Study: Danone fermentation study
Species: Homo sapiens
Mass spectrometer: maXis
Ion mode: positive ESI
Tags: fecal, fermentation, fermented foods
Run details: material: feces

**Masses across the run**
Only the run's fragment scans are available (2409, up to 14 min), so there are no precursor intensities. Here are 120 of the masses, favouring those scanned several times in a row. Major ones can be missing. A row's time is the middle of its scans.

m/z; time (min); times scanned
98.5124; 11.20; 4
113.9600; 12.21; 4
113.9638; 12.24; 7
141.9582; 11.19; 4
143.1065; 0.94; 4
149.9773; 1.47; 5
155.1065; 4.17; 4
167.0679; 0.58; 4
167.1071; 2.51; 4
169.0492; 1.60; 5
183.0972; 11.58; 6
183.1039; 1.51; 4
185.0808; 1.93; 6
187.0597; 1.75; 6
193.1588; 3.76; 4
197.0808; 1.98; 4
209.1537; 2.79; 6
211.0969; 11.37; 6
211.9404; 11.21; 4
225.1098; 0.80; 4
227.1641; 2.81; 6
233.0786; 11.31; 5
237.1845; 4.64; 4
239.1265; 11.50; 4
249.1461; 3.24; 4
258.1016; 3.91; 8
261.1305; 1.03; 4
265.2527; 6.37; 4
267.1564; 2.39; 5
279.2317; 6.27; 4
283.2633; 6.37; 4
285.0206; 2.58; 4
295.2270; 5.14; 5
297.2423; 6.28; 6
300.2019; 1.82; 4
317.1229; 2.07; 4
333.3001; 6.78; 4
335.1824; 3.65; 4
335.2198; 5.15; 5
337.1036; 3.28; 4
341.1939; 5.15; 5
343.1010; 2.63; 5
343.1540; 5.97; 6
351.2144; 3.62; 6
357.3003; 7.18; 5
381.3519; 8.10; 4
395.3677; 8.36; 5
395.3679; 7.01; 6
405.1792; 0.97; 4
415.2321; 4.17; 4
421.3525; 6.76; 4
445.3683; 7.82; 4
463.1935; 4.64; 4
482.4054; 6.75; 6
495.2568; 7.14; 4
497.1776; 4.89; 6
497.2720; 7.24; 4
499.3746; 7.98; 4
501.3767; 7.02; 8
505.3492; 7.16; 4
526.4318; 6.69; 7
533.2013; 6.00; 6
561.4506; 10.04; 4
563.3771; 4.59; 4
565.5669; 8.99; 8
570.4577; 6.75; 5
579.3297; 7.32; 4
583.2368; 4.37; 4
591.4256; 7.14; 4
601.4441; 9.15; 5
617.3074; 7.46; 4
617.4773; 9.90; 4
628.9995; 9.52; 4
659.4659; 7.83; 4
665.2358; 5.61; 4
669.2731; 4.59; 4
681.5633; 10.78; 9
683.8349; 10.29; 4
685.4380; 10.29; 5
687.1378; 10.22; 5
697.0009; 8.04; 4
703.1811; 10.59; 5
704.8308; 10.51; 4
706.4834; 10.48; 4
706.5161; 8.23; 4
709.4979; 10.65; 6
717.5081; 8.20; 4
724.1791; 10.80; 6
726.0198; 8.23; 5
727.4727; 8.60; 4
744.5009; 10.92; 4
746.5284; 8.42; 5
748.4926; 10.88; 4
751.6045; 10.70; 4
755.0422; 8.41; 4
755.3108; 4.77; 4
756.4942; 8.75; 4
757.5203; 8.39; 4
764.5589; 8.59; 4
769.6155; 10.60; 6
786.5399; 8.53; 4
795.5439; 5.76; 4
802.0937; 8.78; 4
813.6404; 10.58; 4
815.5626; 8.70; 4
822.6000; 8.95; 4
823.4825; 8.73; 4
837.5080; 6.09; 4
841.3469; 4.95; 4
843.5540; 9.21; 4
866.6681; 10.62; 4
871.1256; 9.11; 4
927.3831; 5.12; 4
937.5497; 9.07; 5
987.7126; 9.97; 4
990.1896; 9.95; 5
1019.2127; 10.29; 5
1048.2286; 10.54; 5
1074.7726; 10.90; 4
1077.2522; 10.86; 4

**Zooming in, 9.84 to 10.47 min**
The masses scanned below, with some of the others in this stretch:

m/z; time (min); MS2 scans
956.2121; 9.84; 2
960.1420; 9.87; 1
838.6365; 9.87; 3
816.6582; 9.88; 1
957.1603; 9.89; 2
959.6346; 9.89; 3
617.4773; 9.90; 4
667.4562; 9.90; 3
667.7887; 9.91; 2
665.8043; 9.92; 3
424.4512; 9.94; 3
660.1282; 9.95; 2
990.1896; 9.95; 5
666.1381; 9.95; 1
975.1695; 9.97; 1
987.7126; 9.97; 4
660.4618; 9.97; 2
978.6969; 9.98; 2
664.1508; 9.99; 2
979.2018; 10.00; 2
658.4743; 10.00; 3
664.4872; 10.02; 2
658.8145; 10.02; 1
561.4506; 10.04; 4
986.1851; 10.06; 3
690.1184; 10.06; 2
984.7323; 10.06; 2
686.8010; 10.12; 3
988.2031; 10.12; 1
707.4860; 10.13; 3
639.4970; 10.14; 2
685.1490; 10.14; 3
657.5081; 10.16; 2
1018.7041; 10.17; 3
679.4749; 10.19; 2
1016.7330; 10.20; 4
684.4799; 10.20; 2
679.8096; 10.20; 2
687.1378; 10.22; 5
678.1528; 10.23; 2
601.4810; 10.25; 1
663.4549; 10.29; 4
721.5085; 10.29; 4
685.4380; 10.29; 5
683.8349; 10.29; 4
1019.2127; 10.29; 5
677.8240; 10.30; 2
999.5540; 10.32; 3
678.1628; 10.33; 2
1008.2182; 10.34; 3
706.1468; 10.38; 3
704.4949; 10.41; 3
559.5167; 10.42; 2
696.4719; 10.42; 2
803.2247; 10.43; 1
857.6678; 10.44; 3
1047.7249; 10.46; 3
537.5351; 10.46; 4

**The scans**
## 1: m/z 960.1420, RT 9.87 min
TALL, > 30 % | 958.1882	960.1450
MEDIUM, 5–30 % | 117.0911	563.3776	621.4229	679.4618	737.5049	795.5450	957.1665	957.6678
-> Low-mass fragments fit 117.0911 C6H13O2+. Formula: undetermined. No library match.

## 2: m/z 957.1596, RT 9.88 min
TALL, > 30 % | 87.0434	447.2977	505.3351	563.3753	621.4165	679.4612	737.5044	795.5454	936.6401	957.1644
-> Low-mass fragments fit 87.0434 C4H7O2+. Formula: undetermined. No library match.

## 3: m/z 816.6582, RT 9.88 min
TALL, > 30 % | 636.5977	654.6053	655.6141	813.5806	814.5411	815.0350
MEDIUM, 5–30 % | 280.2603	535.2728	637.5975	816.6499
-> The ion is C46H90NO10+. A better scan would help confirm this.

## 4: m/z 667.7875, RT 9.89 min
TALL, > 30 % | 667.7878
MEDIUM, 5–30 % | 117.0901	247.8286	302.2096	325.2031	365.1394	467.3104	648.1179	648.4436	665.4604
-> Likely inorganic or metal-containing ion. A better scan would help confirm this. Confidence 0.67.

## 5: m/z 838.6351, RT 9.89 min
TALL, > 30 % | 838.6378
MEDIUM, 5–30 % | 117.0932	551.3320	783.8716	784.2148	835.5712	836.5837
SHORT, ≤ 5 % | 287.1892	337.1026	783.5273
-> Tentative composition C46H89NNaO10+. Another ion of the same compound would help confirm this.

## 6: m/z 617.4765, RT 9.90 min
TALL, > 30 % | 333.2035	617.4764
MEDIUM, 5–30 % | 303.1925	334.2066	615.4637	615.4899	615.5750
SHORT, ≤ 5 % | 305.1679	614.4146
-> Tentative composition C38H65O6+. A better scan would help confirm this.

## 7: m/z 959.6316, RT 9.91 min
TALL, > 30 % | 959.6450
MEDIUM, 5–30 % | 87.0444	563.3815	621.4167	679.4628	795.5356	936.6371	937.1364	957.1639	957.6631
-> Low-mass fragments fit 87.0444 C4H7O2+. Formula: undetermined. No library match.

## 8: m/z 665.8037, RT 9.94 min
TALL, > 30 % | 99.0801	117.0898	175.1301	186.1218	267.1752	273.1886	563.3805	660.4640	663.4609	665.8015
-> Likely inorganic or metal-containing ion. A better scan would help confirm this. Confidence 0.75.

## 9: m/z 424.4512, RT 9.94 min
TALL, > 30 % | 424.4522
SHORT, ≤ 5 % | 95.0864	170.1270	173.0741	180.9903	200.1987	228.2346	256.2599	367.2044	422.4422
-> Tentative composition C28H58NO+. A better scan would help confirm this.

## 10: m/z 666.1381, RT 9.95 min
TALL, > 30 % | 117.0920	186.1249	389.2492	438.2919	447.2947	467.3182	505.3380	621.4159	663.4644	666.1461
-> Likely inorganic or metal-containing ion. A better scan would help confirm this. Confidence 0.71.

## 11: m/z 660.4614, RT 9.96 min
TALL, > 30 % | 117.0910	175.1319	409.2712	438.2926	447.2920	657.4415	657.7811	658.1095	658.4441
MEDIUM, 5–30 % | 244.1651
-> Low-mass fragments fit 117.0910 C6H13O2+. Formula: undetermined. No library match.

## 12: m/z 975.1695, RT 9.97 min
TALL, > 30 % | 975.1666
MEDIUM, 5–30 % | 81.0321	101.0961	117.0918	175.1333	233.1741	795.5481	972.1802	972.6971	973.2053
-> Low-mass fragments fit 117.0918 C6H13O2+, 101.0961 C6H13O+. Formula: undetermined. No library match.

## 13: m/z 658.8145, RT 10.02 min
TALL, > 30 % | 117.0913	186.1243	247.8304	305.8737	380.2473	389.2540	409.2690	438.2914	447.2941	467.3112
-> Low-mass fragments fit 117.0913 C6H13O2+. Formula: undetermined. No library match.

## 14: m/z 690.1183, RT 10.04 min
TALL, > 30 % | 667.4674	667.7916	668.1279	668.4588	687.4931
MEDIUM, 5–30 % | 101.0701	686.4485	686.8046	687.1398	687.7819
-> Low-mass fragments fit 101.0701 C4H9N2O+. Formula: undetermined. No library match.

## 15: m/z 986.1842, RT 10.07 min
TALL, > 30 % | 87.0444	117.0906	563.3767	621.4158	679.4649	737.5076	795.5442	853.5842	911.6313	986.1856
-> Low-mass fragments fit 87.0444 C4H7O2+. Formula: undetermined. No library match.

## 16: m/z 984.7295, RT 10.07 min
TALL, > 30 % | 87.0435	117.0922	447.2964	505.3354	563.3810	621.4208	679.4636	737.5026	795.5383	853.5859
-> Low-mass fragments fit 87.0435 C4H7O2+. Formula: undetermined. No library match.

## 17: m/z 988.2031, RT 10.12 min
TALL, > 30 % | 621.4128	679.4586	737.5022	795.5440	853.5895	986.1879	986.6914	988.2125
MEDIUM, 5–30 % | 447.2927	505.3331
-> Formula: undetermined. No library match.

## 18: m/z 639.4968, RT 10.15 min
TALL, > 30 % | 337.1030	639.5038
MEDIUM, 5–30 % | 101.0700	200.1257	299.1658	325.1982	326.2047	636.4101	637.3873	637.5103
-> Low-mass fragments fit 101.0700 C4H9N2O+. Formula: undetermined. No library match.

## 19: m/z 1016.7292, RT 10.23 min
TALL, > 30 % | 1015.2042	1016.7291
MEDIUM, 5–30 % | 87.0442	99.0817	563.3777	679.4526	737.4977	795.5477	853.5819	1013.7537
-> Low-mass fragments fit 87.0442 C4H7O2+. Formula: undetermined. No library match.

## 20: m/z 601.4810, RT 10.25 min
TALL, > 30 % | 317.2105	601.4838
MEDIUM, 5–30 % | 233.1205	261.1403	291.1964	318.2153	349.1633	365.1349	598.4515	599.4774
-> Tentative composition C38H65O5+. Confidence 0.82.
Peak assignments: m/z 601.4838 precursor; m/z 317.2105 C20H29O3+; m/z 291.1964 C18H27O3+
Possible structures (probability): 31% C=C1CC2OC2C(C)(O)CCC2C1COC2(C=CC=C(C)C)COC(=O)CCCCCCCCCCCCCCCCC as [M+H]+; 10% C=C1CC2OC2C(C)(O)CCC(C(=CC=CC(C)(C)O)COC(=O)CCCCCCCCCCCCCCCCC)C1CO as [M+H-H2O]+; 59% other

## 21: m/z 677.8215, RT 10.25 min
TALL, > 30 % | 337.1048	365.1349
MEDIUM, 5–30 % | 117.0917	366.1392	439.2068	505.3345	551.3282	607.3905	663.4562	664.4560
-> Low-mass fragments fit 117.0917 C6H13O2+. Formula: undetermined. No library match.

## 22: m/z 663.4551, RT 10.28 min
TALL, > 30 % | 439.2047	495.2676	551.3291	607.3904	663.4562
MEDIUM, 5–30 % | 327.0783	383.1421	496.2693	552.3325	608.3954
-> Tris(2,4-di-tert-butylphenyl)phosphate, C42H63O4P, [M+H]+, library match (level 2). SMILES CC(C)(C)c1ccc(OP(=O)(Oc2ccc(C(C)(C)C)cc2C(C)(C)C)Oc2ccc(C(C)(C)C)cc2C(C)(C)C)c(C(C)(C)C)c1.
Peak assignments: m/z 663.4562 precursor; m/z 607.3904 C38H56O4P+ loss of C4H8; m/z 551.3291 C34H48O4P+; m/z 495.2676 C30H40O4P+; m/z 439.2047 C26H32O4P+; m/z 383.1421 C22H24O4P+

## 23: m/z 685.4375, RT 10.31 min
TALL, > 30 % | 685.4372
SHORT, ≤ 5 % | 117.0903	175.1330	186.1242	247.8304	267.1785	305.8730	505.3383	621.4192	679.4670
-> Comes out with scan 22, and together they fit one molecule, C42H63O4P, as [M+H]+ there and [M+Na]+ here. That would make the ion C42H63NaO4P+.

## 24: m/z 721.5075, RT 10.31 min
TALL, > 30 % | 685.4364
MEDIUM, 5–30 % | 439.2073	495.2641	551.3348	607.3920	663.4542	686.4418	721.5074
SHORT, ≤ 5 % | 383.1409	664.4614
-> Tentative composition C44H70N2O4P+. Another ion of the same compound would help confirm this. Much of the strong signal is not assigned to this ion.

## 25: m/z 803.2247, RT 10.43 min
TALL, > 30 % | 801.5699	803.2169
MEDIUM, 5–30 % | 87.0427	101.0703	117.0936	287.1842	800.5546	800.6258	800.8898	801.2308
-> Low-mass fragments fit 101.0703 C4H9N2O+. Formula: undetermined. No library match.

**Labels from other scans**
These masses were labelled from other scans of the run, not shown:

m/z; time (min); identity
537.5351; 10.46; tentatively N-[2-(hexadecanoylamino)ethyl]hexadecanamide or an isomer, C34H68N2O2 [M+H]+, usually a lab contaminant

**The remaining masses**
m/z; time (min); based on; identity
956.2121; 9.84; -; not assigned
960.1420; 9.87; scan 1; not assigned
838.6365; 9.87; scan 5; tentatively C46H89NNaO10+
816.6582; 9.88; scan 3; probably C46H90NO10+
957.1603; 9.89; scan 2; not assigned
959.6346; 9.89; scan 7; not assigned
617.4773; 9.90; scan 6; tentatively C38H65O6+
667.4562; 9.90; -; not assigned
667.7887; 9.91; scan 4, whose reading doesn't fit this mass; not assigned
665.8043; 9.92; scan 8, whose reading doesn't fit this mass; not assigned
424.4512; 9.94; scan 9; tentatively C28H58NO+
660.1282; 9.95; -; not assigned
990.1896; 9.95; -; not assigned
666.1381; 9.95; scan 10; probably an inorganic or metal-containing ion
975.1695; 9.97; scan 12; not assigned
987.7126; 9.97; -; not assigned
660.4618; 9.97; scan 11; not assigned
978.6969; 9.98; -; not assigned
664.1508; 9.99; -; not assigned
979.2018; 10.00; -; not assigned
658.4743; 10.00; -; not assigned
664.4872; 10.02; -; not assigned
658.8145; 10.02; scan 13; not assigned
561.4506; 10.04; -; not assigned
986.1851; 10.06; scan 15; not assigned
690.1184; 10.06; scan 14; not assigned
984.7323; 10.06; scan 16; not assigned
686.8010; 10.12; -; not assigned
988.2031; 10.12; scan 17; not assigned
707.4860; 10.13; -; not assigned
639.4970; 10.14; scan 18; not assigned
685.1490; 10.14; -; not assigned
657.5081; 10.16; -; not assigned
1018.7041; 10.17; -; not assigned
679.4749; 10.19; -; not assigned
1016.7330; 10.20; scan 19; not assigned
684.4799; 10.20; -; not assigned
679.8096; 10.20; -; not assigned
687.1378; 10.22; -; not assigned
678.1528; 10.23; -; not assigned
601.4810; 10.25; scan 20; tentatively C38H65O5+
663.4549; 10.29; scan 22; putatively Tris(2,4-di-tert-butylphenyl)phosphate, C42H63O4P [M+H]+, usually a lab contaminant
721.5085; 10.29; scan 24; tentatively C44H70N2O4P+ (the spectrum may be mixed)
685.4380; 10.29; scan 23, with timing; probably [M+Na]+ of the molecule that gives 663.4549 (putatively Tris(2,4-di-tert-butylphenyl)phosphate), usually a lab contaminant
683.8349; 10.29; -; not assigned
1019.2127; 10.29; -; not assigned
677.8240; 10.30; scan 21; not assigned
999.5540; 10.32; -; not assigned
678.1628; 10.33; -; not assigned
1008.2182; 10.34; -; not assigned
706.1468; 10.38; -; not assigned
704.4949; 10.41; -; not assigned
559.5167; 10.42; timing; probably [M+Na]+ of the molecule that gives 537.5351 (tentatively N-[2-(hexadecanoylamino)ethyl]hexadecanamide or an isomer), usually a lab contaminant
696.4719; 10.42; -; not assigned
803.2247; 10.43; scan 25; not assigned
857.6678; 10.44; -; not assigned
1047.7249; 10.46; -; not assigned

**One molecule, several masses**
- At 10.29 min, 2 masses probably come from one molecule, putatively Tris(2,4-di-tert-butylphenyl)phosphate (C42H63O4P), usually a lab contaminant: 663.4549 [M+H]+ and 685.4380 [M+Na]+.
- At 10.46 min, 2 masses probably come from one molecule, tentatively N-[2-(hexadecanoylamino)ethyl]hexadecanamide or an isomer (C34H68N2O2), usually a lab contaminant: 537.5351 [M+H]+ and 559.5167 [M+Na]+.